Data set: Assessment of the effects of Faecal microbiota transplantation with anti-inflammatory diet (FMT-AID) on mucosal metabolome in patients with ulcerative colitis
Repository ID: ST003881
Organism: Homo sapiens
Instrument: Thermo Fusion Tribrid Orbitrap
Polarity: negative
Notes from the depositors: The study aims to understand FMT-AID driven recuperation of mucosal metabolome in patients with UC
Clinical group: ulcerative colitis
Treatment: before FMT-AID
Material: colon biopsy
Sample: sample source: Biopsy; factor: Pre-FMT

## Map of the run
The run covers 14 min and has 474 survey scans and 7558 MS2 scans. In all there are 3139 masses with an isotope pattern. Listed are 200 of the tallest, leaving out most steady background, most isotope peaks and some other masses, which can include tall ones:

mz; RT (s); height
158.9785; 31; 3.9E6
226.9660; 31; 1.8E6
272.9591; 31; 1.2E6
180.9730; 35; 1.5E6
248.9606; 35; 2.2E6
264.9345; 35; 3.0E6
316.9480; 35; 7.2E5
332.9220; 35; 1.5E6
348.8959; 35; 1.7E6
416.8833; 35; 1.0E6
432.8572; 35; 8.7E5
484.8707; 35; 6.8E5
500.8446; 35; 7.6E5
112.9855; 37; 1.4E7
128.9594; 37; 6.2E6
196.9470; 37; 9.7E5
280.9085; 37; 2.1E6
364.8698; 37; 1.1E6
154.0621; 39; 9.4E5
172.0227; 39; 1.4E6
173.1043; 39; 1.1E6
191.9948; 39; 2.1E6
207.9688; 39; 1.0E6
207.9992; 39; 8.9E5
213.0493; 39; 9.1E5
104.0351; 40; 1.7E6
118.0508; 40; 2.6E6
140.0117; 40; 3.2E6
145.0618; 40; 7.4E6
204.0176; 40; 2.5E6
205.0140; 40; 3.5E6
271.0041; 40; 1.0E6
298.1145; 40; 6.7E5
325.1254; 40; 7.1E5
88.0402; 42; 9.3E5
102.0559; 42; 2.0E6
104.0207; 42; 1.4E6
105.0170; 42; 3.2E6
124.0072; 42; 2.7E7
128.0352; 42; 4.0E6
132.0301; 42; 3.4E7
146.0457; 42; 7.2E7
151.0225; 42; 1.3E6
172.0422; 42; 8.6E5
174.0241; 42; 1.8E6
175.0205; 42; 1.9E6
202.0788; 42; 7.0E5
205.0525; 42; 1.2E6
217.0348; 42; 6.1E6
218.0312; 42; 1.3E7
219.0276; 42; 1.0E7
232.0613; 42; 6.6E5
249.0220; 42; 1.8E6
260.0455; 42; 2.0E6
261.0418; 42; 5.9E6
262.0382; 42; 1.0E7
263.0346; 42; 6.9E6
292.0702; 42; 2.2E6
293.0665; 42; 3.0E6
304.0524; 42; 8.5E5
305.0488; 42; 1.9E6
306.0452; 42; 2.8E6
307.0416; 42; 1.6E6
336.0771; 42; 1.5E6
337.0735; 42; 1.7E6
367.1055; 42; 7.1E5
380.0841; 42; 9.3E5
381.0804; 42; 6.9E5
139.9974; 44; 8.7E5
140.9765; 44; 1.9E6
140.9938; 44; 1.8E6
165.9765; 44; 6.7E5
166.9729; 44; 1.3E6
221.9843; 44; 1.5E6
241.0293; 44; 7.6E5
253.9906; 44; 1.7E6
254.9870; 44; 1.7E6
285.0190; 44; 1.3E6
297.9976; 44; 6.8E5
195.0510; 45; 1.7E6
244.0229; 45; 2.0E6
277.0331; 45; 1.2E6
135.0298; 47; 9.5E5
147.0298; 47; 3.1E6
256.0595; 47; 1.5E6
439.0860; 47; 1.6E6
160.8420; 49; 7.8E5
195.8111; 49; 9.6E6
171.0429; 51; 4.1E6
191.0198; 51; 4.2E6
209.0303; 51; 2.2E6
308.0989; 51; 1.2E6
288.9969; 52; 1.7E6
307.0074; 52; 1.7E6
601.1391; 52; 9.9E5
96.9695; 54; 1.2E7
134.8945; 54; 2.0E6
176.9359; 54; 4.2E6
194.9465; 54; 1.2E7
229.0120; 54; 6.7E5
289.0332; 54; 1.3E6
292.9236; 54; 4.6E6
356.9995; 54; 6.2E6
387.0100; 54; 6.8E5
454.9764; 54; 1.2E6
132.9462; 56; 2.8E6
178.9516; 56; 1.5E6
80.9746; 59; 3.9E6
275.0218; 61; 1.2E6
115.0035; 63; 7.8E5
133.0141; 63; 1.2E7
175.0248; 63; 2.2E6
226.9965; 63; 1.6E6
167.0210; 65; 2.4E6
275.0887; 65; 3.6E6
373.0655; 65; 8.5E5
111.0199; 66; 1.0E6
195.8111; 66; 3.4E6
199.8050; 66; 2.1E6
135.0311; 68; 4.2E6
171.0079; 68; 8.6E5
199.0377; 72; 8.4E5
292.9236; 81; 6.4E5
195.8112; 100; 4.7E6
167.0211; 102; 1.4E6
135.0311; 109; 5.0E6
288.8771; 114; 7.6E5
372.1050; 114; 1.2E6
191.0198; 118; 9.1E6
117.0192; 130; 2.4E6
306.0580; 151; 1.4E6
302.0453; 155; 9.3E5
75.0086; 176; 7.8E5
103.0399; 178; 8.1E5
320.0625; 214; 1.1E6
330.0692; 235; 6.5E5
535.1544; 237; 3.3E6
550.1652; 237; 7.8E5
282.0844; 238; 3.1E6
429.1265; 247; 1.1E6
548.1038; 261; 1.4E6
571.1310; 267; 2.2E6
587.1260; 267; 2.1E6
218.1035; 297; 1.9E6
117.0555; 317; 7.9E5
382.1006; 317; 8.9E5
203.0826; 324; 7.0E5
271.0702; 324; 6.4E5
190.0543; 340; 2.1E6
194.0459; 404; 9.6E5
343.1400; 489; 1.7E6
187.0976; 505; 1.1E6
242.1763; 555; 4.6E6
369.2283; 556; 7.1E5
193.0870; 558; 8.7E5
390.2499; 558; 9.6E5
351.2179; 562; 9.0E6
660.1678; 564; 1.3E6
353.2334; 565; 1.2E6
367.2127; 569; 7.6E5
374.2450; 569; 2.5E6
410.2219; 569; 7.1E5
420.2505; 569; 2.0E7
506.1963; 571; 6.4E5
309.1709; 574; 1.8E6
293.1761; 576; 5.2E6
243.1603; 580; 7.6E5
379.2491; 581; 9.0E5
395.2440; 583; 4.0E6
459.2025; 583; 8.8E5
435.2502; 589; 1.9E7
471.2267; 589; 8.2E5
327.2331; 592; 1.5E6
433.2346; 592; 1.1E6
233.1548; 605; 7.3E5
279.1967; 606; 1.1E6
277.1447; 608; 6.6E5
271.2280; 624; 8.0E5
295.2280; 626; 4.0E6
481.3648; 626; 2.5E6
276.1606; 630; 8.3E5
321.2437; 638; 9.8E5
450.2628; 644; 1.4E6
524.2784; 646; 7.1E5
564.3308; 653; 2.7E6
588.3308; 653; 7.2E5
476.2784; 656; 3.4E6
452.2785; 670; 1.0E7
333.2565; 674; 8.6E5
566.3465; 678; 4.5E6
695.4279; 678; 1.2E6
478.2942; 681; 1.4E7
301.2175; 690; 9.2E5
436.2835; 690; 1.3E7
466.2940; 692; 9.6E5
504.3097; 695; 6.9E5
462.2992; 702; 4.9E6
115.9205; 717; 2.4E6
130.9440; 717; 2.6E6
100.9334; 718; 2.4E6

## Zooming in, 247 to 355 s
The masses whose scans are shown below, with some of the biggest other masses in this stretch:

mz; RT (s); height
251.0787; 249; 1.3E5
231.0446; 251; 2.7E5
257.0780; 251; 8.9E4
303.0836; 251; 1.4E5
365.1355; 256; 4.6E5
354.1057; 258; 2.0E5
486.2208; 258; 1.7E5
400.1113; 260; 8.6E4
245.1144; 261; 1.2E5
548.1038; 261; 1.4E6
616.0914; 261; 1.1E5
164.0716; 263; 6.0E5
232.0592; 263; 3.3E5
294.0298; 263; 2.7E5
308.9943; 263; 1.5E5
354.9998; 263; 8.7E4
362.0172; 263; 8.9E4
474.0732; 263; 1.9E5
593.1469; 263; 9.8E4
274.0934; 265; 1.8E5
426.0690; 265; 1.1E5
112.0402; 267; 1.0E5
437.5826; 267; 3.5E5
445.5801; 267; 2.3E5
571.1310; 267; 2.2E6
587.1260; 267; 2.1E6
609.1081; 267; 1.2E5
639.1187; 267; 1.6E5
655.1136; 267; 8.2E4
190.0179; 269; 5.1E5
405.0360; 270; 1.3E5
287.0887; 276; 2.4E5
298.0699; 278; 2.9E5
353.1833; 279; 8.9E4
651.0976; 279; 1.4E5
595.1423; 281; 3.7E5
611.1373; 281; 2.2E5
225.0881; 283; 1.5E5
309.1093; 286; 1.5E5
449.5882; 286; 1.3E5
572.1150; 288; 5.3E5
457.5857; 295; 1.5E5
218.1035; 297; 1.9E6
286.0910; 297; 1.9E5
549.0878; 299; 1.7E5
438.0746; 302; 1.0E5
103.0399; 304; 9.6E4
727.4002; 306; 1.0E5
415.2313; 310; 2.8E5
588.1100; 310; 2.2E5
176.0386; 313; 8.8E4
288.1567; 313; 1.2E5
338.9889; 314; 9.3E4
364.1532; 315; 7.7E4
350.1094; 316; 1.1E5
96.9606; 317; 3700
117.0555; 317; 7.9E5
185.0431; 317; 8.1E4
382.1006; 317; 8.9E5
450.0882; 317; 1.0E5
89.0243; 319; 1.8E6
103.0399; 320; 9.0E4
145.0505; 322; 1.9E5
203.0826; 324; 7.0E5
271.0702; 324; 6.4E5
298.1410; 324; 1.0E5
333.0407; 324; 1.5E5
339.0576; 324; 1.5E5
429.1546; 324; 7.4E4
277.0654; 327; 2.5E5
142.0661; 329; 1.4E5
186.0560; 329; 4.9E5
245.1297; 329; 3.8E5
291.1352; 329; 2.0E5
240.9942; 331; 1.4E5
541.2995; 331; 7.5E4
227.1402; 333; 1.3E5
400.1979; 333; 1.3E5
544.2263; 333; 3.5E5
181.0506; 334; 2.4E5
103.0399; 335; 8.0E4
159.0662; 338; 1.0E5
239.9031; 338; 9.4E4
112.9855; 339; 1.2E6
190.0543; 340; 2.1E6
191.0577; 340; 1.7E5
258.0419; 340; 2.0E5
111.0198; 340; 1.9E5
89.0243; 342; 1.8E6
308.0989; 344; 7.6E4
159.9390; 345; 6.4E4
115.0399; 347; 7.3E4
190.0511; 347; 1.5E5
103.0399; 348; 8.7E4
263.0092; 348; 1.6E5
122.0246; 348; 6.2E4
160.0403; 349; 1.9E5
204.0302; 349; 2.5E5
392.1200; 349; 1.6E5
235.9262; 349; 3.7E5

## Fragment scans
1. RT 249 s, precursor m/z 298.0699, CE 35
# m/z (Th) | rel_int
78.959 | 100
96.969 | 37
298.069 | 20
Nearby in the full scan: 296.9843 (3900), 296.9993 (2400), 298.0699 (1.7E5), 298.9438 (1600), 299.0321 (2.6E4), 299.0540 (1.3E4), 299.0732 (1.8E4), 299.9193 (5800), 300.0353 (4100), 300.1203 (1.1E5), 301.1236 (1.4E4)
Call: Ion C9H17NO8P-, likely [M-H]- of C9H18NO8P; structure open.
Candidates for C9H18NO8P [M-H]-, with the chance of each: 37% Phosphopantothenic acid, CC(C)(COP(=O)(O)O)C(O)C(=O)NCCC(=O)O; 6% CC(NC(=O)C(O)C(C)(C)COP(=O)(O)O)C(=O)O; 57% not listed
Peak assignments: 78.959 O3P-; 96.969 H2O4P-; 298.069 precursor

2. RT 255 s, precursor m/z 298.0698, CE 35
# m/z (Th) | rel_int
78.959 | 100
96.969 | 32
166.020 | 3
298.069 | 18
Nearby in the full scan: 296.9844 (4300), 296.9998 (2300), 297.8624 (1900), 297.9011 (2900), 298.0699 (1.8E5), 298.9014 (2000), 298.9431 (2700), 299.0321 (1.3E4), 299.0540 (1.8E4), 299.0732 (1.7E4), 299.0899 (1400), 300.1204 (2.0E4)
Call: Composition C9H17NO8P-; not identified further.
Peak assignments: 78.959 O3P-; 96.969 H2O4P-; 298.069 precursor

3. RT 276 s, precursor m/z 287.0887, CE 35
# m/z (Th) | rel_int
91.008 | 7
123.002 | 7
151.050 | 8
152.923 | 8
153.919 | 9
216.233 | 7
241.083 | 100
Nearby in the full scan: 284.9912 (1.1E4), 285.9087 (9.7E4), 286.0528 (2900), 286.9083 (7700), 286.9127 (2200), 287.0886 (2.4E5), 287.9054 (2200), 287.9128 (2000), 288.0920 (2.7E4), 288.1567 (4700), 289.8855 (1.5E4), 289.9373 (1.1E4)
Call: Composition C11H15N2O7-; not identified further.
Peak assignments: 151.050 C7H7N2O2- (C4H8O5 lost); 241.083 C10H13N2O5- (CH2O2 lost)

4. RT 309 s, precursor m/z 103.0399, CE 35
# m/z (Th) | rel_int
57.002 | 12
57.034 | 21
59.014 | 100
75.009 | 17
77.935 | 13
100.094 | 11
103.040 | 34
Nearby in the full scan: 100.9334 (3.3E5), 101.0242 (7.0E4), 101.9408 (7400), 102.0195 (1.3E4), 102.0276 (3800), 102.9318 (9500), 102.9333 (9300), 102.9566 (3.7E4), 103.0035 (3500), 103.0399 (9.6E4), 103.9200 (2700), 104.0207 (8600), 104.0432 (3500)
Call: Composition C4H7O3-; not identified further.
Peak assignments: 57.034 C3H5O- (CH2O2 lost); 59.014 C2H3O2- (C2H4O lost); 75.009 C2H3O3- (C2H4 lost); 103.040 precursor

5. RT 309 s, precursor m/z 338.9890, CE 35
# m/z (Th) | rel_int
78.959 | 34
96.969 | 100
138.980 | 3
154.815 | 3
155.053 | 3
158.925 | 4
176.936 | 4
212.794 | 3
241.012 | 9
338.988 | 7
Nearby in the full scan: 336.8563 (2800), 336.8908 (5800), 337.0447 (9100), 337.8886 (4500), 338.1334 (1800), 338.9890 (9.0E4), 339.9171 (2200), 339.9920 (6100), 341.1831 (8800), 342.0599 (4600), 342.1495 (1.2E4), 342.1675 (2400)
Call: Ion C6H13O12P2-, likely [M-H]- of C6H14O12P2; structure open. Class: Organooxygen compounds.
Peak assignments: 78.959 O3P-; 96.969 H2O4P-; 241.012 C6H10O8P- (H3PO4 lost); 338.988 precursor

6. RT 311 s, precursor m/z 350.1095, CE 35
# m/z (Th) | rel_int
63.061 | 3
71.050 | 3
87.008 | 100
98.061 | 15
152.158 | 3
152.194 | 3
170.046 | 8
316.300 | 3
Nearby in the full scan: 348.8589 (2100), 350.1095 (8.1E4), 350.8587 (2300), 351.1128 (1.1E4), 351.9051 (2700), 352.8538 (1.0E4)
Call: Ion C13H20NO10-, likely [M-H]- of C13H21NO10; structure open.
Candidates for C13H21NO10 [M-H]-, with the chance of each: 47% N-Acetyl-9-O-acetylneuraminic acid, CC(=O)NC1C(O)CC(O)(C(=O)O)OC1C(O)C(O)COC(C)=O; 10% 7-O-Acetyl-N-acetylneuraminic acid, CC(=O)NC1C(O)CC(O)(C(=O)O)OC1C(OC(C)=O)C(O)CO; 5% CC(=O)NC(C(O)CC(=O)C(=O)O)C(O)C(O)C(O)COC(C)=O; 4% CC(=O)NC1C(O)CC(O)(C(=O)O)OC1C(O)C(CO)OC(C)=O; 3% CC(=O)NC1C(OC(C)=O)CC(O)(C(=O)O)OC1C(O)C(O)CO; 31% not listed
Peak assignments: 87.008 C3H3O3-; 98.061 C5H8NO-; 170.046 C7H8NO4- (C6H12O6 lost)

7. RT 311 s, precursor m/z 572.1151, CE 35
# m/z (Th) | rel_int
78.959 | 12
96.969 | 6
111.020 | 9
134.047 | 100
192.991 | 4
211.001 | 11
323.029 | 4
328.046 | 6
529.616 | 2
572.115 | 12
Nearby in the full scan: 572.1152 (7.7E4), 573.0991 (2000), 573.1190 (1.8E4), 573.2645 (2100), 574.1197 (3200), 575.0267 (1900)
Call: Ion C19H23N7O12P-, likely [M-H]- of C19H24N7O12P; structure open.
Candidates for C19H24N7O12P [M-H]-, with the chance of each: 48% Nc1ncnc2c1ncn2C1OC(CO)C(OP(=O)(O)OCC2OC(n3ccc(=O)[nH]c3=O)C(O)C2O)C1O; 15% Uridylyladenosine, Nc1ncnc2c1ncn2C1OC(COP(=O)(O)OC2C(CO)OC(n3ccc(=O)[nH]c3=O)C2O)C(O)C1O; 7% Nc1ncnc2c1ncn2C1OC(CO)C(O)C1OP(=O)(O)OCC1OC(n2ccc(=O)[nH]c2=O)C(O)C1O; 5% Nc1ncnc2c1ncn2C1OC(COP(=O)(O)OC2C(O)C(CO)OC2n2ccc(O)nc2=O)C(O)C1O; 25% not listed
Peak assignments: 78.959 O3P-; 96.969 H2O4P-; 111.020 C4H3N2O2-; 134.047 C5H4N5-; 211.001 C5H8O7P-; 572.115 precursor

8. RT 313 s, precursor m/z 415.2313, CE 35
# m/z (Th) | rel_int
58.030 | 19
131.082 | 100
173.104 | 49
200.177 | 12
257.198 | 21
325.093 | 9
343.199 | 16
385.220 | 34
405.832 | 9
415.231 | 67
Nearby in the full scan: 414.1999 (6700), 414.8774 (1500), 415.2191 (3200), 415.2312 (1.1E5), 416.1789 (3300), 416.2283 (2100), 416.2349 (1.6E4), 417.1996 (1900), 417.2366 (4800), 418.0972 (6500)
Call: Ion C17H31N6O6-, likely [M-H]- of C17H32N6O6; structure open.
Peak assignments: 58.030 C2H4NO-; 131.082 C5H11N2O2-; 173.104 C6H13N4O2-; 257.198 C12H25N4O2- (C5H6N2O4 lost); 343.199 C15H27N4O5- (C2H4N2O lost); 385.220 C16H29N6O5- (CH2O lost); 415.231 precursor

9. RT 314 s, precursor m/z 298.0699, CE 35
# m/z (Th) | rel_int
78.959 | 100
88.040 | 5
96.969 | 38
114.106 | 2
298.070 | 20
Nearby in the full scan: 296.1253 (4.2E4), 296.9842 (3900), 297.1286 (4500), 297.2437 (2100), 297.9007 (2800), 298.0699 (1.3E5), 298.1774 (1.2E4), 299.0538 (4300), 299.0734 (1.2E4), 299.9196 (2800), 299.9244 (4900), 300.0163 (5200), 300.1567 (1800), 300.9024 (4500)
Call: Composition C9H17NO8P-; not identified further. Class: Carboxylic acids and derivatives.
Peak assignments: 78.959 O3P-; 88.040 C3H6NO2-; 96.969 H2O4P-; 298.070 precursor

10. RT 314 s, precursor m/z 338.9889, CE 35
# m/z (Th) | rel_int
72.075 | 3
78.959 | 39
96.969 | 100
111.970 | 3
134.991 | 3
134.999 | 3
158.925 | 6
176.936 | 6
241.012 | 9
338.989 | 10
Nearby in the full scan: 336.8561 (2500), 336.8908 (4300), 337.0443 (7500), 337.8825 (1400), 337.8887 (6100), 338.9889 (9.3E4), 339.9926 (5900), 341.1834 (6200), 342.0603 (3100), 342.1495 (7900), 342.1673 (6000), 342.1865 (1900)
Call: Ion C6H13O12P2-, likely [M-H]- of C6H14O12P2; structure open. Class: Organooxygen compounds.
Peak assignments: 78.959 O3P-; 96.969 H2O4P-; 241.012 C6H10O8P- (H3PO4 lost); 338.989 precursor

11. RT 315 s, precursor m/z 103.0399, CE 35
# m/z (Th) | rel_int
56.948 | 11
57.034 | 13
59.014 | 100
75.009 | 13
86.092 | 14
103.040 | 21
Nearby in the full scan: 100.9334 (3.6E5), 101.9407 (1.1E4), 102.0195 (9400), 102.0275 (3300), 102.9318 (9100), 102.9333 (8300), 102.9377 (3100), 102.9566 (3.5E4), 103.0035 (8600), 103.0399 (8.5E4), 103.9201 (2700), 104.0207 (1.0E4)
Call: Composition C4H7O3-; not identified further.
Peak assignments: 57.034 C3H5O- (CH2O2 lost); 59.014 C2H3O2- (C2H4O lost); 75.009 C2H3O3- (C2H4 lost); 103.040 precursor

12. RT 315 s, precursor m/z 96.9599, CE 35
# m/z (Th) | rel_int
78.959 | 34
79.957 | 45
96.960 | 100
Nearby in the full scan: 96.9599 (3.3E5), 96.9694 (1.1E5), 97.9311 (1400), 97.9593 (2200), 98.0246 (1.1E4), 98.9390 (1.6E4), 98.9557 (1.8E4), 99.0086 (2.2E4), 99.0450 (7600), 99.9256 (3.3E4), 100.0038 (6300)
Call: Composition HO4S-; not identified further. May be an in-source fragment.

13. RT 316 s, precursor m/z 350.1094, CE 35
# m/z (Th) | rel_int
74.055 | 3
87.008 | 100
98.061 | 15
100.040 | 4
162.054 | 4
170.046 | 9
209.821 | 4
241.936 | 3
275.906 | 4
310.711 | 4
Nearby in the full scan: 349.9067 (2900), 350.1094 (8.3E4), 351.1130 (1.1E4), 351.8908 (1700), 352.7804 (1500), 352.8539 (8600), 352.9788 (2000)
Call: Ion C13H20NO10-, likely [M-H]- of C13H21NO10; structure open.
Candidates for C13H21NO10 [M-H]-, with the chance of each: 47% N-Acetyl-9-O-acetylneuraminic acid, CC(=O)NC1C(O)CC(O)(C(=O)O)OC1C(O)C(O)COC(C)=O; 10% 7-O-Acetyl-N-acetylneuraminic acid, CC(=O)NC1C(O)CC(O)(C(=O)O)OC1C(OC(C)=O)C(O)CO; 5% CC(=O)NC(C(O)CC(=O)C(=O)O)C(O)C(O)C(O)COC(C)=O; 4% CC(=O)NC1C(O)CC(O)(C(=O)O)OC1C(O)C(CO)OC(C)=O; 3% CC(=O)NC1C(OC(C)=O)CC(O)(C(=O)O)OC1C(O)C(O)CO; 31% not listed
Peak assignments: 87.008 C3H3O3-; 98.061 C5H8NO-; 170.046 C7H8NO4- (C6H12O6 lost)

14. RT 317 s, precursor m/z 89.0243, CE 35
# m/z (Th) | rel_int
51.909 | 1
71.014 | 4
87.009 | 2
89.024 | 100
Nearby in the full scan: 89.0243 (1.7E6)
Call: Ion C3H5O3-, likely [M-H]- of C3H6O3; structure open.
Candidates for C3H6O3 [M-H]-, with the chance of each: 37% Lactic acid, CC(O)C(=O)O; 10% Dihydroxyacetone, O=C(CO)CO; 53% not listed
Peak assignments: 71.014 C3H3O2- (H2O lost); 89.024 precursor

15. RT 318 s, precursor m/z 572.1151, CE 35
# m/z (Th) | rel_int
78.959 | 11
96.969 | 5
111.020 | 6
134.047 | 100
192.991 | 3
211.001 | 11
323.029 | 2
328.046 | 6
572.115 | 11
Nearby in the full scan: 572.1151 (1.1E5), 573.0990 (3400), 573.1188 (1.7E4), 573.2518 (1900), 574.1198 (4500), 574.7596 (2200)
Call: Ion C19H23N7O12P-, likely [M-H]- of C19H24N7O12P; structure open.
Candidates for C19H24N7O12P [M-H]-, with the chance of each: 48% Nc1ncnc2c1ncn2C1OC(CO)C(OP(=O)(O)OCC2OC(n3ccc(=O)[nH]c3=O)C(O)C2O)C1O; 15% Uridylyladenosine, Nc1ncnc2c1ncn2C1OC(COP(=O)(O)OC2C(CO)OC(n3ccc(=O)[nH]c3=O)C2O)C(O)C1O; 7% Nc1ncnc2c1ncn2C1OC(CO)C(O)C1OP(=O)(O)OCC1OC(n2ccc(=O)[nH]c2=O)C(O)C1O; 5% Nc1ncnc2c1ncn2C1OC(COP(=O)(O)OC2C(O)C(CO)OC2n2ccc(O)nc2=O)C(O)C1O; 25% not listed
Peak assignments: 78.959 O3P-; 96.969 H2O4P-; 111.020 C4H3N2O2-; 134.047 C5H4N5-; 211.001 C5H8O7P-; 572.115 precursor

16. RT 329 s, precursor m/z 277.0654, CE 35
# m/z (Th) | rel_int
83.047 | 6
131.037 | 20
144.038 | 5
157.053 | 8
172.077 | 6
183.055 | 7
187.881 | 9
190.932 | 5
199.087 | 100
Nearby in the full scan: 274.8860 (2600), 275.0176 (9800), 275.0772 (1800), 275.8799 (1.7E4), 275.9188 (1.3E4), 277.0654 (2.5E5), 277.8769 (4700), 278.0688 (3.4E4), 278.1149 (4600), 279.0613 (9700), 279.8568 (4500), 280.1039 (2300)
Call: Ion C13H13N2O3S-, likely [M-H]- of C13H14N2O3S; structure open.
Candidates for C13H14N2O3S [M-H]-, with the chance of each: 18% O=C(O)C1CSC(Cc2c[nH]c3ccc(O)cc23)N1; 82% not listed
Peak assignments: 131.037 C8H5NO-•; 172.077 C11H10NO- (C2H3NO2S lost); 183.055 C11H7N2O- (C2H6O2S lost); 199.087 C12H11N2O- (CH2O2S lost)

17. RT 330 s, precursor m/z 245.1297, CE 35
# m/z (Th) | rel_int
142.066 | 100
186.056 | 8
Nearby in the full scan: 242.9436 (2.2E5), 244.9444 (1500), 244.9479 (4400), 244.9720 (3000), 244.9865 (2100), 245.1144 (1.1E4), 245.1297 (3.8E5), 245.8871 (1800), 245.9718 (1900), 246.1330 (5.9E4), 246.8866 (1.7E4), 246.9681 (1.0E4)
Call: Likely Hypaphorine, C[N+](C)(C)C(Cc1c[nH]c2ccccc12)C(=O)O (C14H18N2O2, [M-H]-).
Candidates, with the chance of each: 79% Hypaphorine, C[N+](C)(C)C(Cc1c[nH]c2ccccc12)C(=O)O as [M-H]-; 9% 3-(1H-indol-3-yl)-2-(propylamino)propanoic acid, CCCNC(Cc1c[nH]c2ccccc12)C(=O)O as [M-H]-; 12% not listed
Peak assignments: 142.066 C10H8N- (C4H9NO2 lost); 186.056 C11H8NO2- (piece *C(Cc1c[nH]c2ccccc12)C(=O)O)

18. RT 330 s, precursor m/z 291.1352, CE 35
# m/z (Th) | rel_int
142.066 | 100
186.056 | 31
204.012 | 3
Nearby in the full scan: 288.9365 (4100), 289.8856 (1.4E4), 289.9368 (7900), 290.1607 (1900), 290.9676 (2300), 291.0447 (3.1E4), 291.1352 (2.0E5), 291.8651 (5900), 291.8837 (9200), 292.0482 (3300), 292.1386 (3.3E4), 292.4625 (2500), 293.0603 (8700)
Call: Appears at about the same time as scan 17, and the two masses fit one molecule, C14H18N2O2, as [M-H]- there and [M+HCOO]- here. The ion is then C15H19N2O4-.
Peak assignments: 142.066 C10H8N- (C5H11NO4 lost); 186.056 C11H8NO2- (C4H11NO2 lost)

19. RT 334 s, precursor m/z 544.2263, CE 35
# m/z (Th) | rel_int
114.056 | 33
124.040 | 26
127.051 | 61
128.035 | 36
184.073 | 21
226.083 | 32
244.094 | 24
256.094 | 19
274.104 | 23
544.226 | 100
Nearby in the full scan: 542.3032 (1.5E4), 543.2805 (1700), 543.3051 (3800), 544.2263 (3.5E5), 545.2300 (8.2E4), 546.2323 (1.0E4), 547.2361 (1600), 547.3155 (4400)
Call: Ion C22H34N5O11-, likely [M-H]- of C22H35N5O11; structure open. Class: Polypeptides.
Peak assignments: 114.056 C5H8NO2-; 124.040 C6H6NO2-; 127.051 C5H7N2O2-; 128.035 C5H6NO3-; 184.073 C7H10N3O3-; 226.083 C9H12N3O4-; 244.094 C9H14N3O5-; 256.094 C10H14N3O5-; 274.104 C10H16N3O6-; 544.226 precursor

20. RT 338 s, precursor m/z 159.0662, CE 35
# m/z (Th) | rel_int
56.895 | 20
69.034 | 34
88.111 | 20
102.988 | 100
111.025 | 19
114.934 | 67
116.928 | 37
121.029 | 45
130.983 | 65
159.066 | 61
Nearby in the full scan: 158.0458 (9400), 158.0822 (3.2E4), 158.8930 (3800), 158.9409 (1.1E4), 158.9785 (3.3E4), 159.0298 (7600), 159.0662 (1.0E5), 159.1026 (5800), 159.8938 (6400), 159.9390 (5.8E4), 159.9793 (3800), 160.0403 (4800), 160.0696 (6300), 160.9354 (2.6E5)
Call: Composition C7H11O4-; not identified further. This scan alone may not settle the call. Some main peaks are unassigned, so the spectrum may be mixed.

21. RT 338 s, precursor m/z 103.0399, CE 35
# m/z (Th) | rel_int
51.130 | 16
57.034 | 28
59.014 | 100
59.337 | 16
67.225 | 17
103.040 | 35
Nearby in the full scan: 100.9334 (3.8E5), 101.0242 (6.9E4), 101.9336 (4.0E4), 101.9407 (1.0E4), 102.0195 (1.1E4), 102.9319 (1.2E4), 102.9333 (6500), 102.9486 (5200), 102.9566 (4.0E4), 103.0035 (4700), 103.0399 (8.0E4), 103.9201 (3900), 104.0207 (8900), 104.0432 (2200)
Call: Composition C4H7O3-; not identified further.
Peak assignments: 57.034 C3H5O- (CH2O2 lost); 59.014 C2H3O2- (C2H4O lost); 103.040 precursor

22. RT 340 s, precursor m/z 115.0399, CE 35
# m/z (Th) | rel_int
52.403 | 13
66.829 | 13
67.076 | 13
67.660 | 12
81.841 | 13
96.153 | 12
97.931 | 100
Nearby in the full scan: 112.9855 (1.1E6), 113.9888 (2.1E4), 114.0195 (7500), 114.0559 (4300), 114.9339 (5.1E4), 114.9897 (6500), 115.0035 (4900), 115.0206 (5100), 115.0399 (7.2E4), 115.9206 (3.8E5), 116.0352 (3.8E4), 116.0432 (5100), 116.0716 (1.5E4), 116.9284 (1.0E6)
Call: Composition C5H7O3-; not identified further. This scan alone may not settle the call. Some main peaks are unassigned, so the spectrum may be mixed.

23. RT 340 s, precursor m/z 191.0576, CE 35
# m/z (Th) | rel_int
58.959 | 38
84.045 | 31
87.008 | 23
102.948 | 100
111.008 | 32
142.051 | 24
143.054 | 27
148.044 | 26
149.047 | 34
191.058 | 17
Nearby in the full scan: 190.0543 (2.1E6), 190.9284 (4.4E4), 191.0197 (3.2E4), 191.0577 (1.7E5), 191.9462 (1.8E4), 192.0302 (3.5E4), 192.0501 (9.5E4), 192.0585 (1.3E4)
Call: Composition C7H12NO3S-; not identified further. What was isolated is the M+1 isotope of that ion.

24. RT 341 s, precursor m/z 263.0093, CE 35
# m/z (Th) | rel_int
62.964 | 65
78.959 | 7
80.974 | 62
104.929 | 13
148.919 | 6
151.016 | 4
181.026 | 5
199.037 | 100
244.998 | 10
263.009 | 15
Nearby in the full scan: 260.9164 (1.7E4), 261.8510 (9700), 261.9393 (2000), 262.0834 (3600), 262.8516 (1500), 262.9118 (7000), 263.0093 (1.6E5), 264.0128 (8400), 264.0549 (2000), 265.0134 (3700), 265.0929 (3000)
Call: Tentative composition C5H13O8P2-.
Peak assignments: 78.959 O3P- (C5H13O5P lost); 80.974 H2O3P- (C5H11O5P lost); 151.016 C4H8O4P- (CH5O4P lost); 181.026 C5H10O5P- (H3O3P lost); 244.998 C5H11O7P2- (H2O lost); 263.009 precursor

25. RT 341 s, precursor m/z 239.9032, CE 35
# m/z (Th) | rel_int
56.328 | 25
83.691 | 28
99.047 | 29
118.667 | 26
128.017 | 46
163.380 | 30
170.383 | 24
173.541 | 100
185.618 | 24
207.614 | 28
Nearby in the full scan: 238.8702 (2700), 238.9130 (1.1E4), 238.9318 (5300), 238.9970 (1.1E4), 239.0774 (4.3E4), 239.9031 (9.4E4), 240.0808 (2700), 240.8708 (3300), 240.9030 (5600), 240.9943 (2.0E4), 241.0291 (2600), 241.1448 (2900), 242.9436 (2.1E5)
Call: Likely iron adduct ion: FeC3H4O7S-. This scan alone may not settle the call.

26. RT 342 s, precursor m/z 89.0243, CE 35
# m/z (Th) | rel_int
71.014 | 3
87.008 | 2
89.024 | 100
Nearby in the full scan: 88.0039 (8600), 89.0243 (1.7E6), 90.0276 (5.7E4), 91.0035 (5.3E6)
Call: Ion C3H5O3-, likely [M-H]- of C3H6O3; structure open.
Candidates for C3H6O3 [M-H]-, with the chance of each: 49% Lactic acid, CC(O)C(=O)O; 8% Dihydroxyacetone, O=C(CO)CO; 43% not listed
Peak assignments: 71.014 C3H3O2- (H2O lost); 89.024 precursor

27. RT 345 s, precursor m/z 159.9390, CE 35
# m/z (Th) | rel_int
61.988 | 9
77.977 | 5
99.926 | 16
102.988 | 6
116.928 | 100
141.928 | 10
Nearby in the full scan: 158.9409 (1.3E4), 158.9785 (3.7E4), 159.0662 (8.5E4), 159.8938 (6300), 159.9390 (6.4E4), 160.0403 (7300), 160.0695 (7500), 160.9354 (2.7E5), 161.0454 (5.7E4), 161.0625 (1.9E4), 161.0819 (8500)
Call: Likely inorganic or metal-containing ion.

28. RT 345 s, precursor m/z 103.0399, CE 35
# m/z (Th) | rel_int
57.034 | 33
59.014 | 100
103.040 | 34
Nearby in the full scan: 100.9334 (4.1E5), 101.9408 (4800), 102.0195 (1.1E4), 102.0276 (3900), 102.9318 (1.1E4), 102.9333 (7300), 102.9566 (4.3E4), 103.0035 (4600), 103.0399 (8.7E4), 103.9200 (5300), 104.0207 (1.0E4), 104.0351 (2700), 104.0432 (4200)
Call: Composition C4H7O3-; not identified further.
Peak assignments: 57.034 C3H5O- (CH2O2 lost); 59.014 C2H3O2- (C2H4O lost); 103.040 precursor

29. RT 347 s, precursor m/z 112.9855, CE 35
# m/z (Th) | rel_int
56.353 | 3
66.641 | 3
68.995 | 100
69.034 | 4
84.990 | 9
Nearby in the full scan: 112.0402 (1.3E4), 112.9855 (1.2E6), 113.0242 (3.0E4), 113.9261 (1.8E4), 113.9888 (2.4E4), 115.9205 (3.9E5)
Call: Likely Trifluoroacetic acid, O=C(O)C(F)(F)F (C2HF3O2, [M-H]-).
Candidates for C2HF3O2 [M-H]-, with the chance of each: 81% Trifluoroacetic acid, O=C(O)C(F)(F)F; 19% not listed
Peak assignments: 68.995 CF3- (CO2 lost); 84.990 CF3O- (CO lost)

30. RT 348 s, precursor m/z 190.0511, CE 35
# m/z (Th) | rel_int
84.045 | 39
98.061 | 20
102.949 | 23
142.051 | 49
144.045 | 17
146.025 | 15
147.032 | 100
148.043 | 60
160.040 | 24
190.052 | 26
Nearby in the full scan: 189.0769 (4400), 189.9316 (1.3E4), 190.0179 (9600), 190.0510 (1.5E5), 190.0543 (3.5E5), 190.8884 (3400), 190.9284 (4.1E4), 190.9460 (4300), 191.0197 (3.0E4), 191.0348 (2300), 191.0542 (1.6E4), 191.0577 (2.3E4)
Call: Composition C10H8NO3-; not identified further. The spectrum may be mixed.

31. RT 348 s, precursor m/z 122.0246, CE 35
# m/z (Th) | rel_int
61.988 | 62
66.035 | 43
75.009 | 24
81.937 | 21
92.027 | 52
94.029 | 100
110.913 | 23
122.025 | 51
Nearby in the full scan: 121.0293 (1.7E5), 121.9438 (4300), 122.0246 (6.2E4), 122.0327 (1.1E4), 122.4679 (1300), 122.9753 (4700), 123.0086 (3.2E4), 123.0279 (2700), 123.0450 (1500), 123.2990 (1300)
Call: Tentative composition C6H4NO2-.

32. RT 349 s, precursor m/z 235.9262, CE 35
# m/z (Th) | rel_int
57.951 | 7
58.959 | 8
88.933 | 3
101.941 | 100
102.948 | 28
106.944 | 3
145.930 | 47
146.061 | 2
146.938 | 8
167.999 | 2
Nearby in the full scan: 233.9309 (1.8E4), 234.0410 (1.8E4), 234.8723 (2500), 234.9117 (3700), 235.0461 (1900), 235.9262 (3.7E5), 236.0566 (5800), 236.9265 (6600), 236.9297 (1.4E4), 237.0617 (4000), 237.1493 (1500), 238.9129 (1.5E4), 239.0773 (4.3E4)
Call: Likely inorganic or metal-containing ion.

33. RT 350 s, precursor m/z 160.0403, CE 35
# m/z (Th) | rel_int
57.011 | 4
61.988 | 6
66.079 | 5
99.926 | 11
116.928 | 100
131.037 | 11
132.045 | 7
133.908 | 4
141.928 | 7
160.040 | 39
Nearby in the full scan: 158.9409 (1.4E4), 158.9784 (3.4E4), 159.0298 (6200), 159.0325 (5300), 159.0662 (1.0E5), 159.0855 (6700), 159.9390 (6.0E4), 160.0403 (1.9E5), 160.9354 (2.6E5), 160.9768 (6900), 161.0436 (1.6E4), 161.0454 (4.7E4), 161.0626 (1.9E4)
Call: Tentative composition C9H6NO2-. This scan alone may not settle the call. Some main peaks are unassigned, so the spectrum may be mixed.

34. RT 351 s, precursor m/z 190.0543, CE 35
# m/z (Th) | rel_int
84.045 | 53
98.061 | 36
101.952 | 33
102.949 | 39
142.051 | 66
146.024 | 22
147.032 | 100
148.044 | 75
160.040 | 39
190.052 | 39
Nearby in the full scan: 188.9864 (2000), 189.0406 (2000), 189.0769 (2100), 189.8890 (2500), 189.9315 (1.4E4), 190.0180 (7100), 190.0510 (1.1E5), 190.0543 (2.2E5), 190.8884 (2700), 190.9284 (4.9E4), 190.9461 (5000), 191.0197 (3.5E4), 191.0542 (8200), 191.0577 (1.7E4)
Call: Composition C7H12NO3S-; not identified further. This scan alone may not settle the call.

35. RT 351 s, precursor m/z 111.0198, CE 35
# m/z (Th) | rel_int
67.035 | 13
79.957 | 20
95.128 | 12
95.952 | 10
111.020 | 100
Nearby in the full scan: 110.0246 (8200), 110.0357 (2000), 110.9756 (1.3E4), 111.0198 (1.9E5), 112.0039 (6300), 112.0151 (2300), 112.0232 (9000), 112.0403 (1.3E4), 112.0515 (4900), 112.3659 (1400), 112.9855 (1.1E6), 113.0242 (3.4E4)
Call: Tentative composition C4H3N2O2-. This scan alone may not settle the call.

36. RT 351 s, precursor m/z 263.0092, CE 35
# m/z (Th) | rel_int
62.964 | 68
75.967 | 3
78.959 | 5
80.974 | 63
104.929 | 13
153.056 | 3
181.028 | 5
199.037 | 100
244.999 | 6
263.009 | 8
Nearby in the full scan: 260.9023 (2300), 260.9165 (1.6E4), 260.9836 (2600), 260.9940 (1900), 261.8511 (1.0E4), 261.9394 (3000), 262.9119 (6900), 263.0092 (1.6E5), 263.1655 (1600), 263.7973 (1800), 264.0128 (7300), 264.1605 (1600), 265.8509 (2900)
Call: Tentative composition C5H13O8P2-.
Peak assignments: 78.959 O3P- (C5H13O5P lost); 80.974 H2O3P- (C5H11O5P lost); 181.028 C5H10O5P- (H3O3P lost); 244.999 C5H11O7P2- (H2O lost); 263.009 precursor

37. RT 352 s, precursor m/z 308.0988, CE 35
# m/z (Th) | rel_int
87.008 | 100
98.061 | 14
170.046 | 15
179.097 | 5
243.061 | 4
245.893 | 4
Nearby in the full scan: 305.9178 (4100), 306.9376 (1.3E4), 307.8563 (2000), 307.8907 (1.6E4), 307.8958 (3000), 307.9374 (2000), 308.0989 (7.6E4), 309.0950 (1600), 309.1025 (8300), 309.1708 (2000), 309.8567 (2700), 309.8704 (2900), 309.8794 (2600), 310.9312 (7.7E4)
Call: Tentatively N-acetylneuraminate, CC(=O)NC1C(O)CC(O)(C(=O)O)OC1C(O)C(O)CO (C11H19NO9, [M-H]-).
Candidates for C11H19NO9 [M-H]-, with the chance of each: 52% N-acetylneuraminate, CC(=O)NC1C(O)CC(O)(C(=O)O)OC1C(O)C(O)CO; 8% Aceneuramic acid, CC(=O)NC(C(O)CC(=O)C(=O)O)C(O)C(O)C(O)CO; 40% not listed
Peak assignments: 87.008 C3H3O3-; 98.061 C5H8NO-; 170.046 C7H8NO4- (C4H10O5 lost)

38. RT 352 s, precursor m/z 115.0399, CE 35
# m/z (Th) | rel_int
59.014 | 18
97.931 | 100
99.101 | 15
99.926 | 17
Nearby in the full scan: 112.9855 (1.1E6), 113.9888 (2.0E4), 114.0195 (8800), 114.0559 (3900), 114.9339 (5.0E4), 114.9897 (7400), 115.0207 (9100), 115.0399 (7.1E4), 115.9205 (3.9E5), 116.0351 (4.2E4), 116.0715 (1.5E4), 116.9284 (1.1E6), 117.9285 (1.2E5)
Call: Composition C5H7O3-; not identified further. This scan alone may not settle the call. The spectrum may be mixed.

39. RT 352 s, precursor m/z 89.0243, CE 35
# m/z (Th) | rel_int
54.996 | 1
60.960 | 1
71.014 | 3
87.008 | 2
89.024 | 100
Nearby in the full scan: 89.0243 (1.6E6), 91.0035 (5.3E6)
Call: Tentative composition C3H5O3-.

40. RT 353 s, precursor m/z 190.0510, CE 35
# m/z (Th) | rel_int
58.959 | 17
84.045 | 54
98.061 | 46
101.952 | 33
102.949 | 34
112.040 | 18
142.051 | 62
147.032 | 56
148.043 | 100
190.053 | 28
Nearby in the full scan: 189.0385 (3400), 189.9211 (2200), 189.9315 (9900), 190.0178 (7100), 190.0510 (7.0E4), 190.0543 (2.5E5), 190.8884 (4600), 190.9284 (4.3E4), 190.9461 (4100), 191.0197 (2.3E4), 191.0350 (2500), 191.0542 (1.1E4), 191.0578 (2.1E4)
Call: Composition C10H8NO3-; not identified further. The spectrum may be mixed.

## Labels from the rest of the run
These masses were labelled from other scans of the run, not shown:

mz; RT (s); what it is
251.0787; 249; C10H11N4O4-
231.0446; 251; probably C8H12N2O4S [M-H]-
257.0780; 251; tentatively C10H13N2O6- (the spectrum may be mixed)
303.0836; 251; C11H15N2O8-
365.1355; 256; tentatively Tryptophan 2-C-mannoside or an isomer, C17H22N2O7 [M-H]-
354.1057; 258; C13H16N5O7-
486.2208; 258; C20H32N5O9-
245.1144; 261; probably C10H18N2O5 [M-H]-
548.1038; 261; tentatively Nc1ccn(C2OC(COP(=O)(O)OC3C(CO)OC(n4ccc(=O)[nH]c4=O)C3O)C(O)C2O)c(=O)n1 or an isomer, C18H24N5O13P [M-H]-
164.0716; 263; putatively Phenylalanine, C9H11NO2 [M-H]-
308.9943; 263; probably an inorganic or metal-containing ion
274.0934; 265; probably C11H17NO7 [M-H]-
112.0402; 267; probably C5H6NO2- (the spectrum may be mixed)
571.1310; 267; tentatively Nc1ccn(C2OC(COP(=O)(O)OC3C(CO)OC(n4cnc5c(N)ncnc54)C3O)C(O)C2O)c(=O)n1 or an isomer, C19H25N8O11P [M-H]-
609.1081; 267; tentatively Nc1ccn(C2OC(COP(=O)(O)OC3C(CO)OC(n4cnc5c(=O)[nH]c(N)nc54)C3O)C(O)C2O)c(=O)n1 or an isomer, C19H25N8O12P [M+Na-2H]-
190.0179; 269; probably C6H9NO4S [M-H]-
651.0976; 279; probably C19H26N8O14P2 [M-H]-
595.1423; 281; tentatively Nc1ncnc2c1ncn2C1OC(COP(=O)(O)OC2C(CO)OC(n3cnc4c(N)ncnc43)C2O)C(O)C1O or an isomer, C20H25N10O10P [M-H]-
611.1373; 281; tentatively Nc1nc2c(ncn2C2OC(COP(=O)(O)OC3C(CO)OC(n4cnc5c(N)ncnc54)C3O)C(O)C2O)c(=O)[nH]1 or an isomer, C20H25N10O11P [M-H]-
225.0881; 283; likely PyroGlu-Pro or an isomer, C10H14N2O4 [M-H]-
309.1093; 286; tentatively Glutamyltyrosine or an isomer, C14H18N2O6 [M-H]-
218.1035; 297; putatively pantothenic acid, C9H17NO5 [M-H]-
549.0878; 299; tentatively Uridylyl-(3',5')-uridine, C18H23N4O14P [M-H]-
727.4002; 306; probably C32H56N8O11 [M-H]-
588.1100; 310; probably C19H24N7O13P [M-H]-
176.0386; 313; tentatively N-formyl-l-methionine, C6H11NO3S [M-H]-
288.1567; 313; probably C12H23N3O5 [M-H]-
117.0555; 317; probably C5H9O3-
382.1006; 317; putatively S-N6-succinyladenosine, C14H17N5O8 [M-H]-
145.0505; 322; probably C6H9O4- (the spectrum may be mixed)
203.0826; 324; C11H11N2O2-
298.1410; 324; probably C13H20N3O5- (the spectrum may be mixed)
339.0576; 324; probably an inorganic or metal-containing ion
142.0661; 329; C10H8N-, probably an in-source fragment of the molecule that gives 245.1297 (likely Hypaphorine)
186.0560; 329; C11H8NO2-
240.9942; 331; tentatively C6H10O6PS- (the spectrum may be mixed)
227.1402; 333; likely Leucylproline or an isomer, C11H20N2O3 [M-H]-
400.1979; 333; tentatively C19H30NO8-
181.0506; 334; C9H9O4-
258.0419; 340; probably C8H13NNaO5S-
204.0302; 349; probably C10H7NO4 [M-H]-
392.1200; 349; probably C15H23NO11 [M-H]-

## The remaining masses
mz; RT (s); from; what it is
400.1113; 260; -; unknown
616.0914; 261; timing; probably [M-H+HCOONa]- of the molecule that gives 548.1038 (C18H24N5O13P)
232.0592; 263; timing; probably [M-H+HCOONa]- of the molecule that gives 164.0716 (putatively Phenylalanine)
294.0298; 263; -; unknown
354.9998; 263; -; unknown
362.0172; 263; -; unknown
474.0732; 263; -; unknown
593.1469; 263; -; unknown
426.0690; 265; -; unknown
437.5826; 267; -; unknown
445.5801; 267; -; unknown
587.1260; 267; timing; probably [M-H]- of the molecule that gives 609.1081 (C19H25N8O12P)
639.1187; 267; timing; probably [M-H+HCOONa]- of the molecule that gives 571.1310 (C19H25N8O11P)
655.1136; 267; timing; probably [M-H+HCOONa]- of the molecule that gives 609.1081 (C19H25N8O12P)
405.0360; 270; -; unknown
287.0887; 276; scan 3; C11H15N2O7-
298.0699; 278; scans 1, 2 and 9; probably C9H18NO8P [M-H]-
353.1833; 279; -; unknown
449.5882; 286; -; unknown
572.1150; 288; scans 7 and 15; probably C19H24N7O12P [M-H]-
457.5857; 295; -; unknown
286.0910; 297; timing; probably [M-H+HCOONa]- of the molecule that gives 218.1035 (putatively pantothenic acid)
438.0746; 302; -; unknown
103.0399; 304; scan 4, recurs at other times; C4H7O3- (perhaps background, or a peak's tail)
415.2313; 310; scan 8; probably C17H32N6O6 [M-H]-
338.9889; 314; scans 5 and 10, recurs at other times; probably C6H14O12P2 [M-H]- (perhaps background, or a peak's tail)
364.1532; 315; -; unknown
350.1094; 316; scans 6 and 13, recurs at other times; probably C13H21NO10 [M-H]- (perhaps background, or a peak's tail)
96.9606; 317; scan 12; probably HO4S-
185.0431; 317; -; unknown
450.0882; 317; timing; probably [M-H+HCOONa]- of the molecule that gives 382.1006 (putatively S-N6-succinyladenosine)
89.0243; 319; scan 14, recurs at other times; probably C3H6O3 [M-H]- (perhaps background, or a peak's tail)
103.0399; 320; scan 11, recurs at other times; C4H7O3- (perhaps background, or a peak's tail)
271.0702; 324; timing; probably [M-H+HCOONa]- of the molecule that gives 203.0826 (C11H12N2O2)
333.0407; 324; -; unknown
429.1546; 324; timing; probably [2M+Na-2H]- of the molecule that gives 203.0826 (C11H12N2O2)
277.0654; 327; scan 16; probably C13H14N2O3S [M-H]-
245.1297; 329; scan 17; likely Hypaphorine, C14H18N2O2 [M-H]-
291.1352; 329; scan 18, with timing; probably [M+HCOO]- of the molecule that gives 245.1297 (likely Hypaphorine)
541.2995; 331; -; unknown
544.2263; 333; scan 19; probably C22H35N5O11 [M-H]-
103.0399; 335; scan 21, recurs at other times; C4H7O3- (perhaps background, or a peak's tail)
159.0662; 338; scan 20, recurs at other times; probably C7H11O4- (the spectrum may be mixed) (perhaps background, or a peak's tail)
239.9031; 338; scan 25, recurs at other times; probably an iron adduct ion (perhaps background, or a peak's tail)
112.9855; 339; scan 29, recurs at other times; likely Trifluoroacetic acid, C2HF3O2 [M-H]-, usually a lab contaminant (perhaps background, or a peak's tail)
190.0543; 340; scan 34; probably C7H12NO3S-
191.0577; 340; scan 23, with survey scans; probably an isotope peak of 190.0543
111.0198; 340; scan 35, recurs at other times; tentatively C4H3N2O2- (perhaps background, or a peak's tail)
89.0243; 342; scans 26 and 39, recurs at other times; probably C3H6O3 [M-H]- (perhaps background, or a peak's tail)
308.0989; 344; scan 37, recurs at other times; tentatively N-acetylneuraminate, C11H19NO9 [M-H]- (perhaps background, or a peak's tail)
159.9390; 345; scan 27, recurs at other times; probably an inorganic or metal-containing ion (perhaps background, or a peak's tail)
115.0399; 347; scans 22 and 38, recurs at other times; probably C5H7O3- (the spectrum may be mixed) (perhaps background, or a peak's tail)
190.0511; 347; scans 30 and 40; probably C10H8NO3- (the spectrum may be mixed)
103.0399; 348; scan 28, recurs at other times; C4H7O3- (perhaps background, or a peak's tail)
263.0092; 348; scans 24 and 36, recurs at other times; tentatively C5H13O8P2- (perhaps background, or a peak's tail)
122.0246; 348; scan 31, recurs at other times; tentatively C6H4NO2- (perhaps background, or a peak's tail)
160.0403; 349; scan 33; tentatively C9H6NO2- (the spectrum may be mixed)
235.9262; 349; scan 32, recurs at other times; probably an inorganic or metal-containing ion (perhaps background, or a peak's tail)

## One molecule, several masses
- At 261 s, 2 masses probably come from one molecule, tentatively Nc1ccn(C2OC(COP(=O)(O)OC3C(CO)OC(n4ccc(=O)[nH]c4=O)C3O)C(O)C2O)c(=O)n1 or an isomer (C18H24N5O13P): 548.1038 [M-H]- and 616.0914 [M-H+HCOONa]-.
- At 263 s, 2 masses probably come from one molecule, putatively Phenylalanine (C9H11NO2): 164.0716 [M-H]- and 232.0592 [M-H+HCOONa]-.
- At 267 s, 2 masses probably come from one molecule, tentatively Nc1ccn(C2OC(COP(=O)(O)OC3C(CO)OC(n4cnc5c(N)ncnc54)C3O)C(O)C2O)c(=O)n1 or an isomer (C19H25N8O11P): 571.1310 [M-H]- and 639.1187 [M-H+HCOONa]-.
- At 267 s, 3 masses probably come from one molecule, tentatively Nc1ccn(C2OC(COP(=O)(O)OC3C(CO)OC(n4cnc5c(=O)[nH]c(N)nc54)C3O)C(O)C2O)c(=O)n1 or an isomer (C19H25N8O12P): 609.1081 [M+Na-2H]-, 587.1260 [M-H]- and 655.1136 [M-H+HCOONa]-.
- At 297 s, 2 masses probably come from one molecule, putatively pantothenic acid (C9H17NO5): 218.1035 [M-H]- and 286.0910 [M-H+HCOONa]-.
- At 317 s, 2 masses probably come from one molecule, putatively S-N6-succinyladenosine (C14H17N5O8): 382.1006 [M-H]- and 450.0882 [M-H+HCOONa]-.
- At 324 s, 3 masses probably come from one molecule, C11H12N2O2: 203.0826 [M-H]-, 271.0702 [M-H+HCOONa]- and 429.1546 [2M+Na-2H]-.
- At 329 s, 3 masses probably come from one molecule, likely Hypaphorine (C14H18N2O2): 245.1297 [M-H]-, 291.1352 [M+HCOO]- and 142.0661 fragment.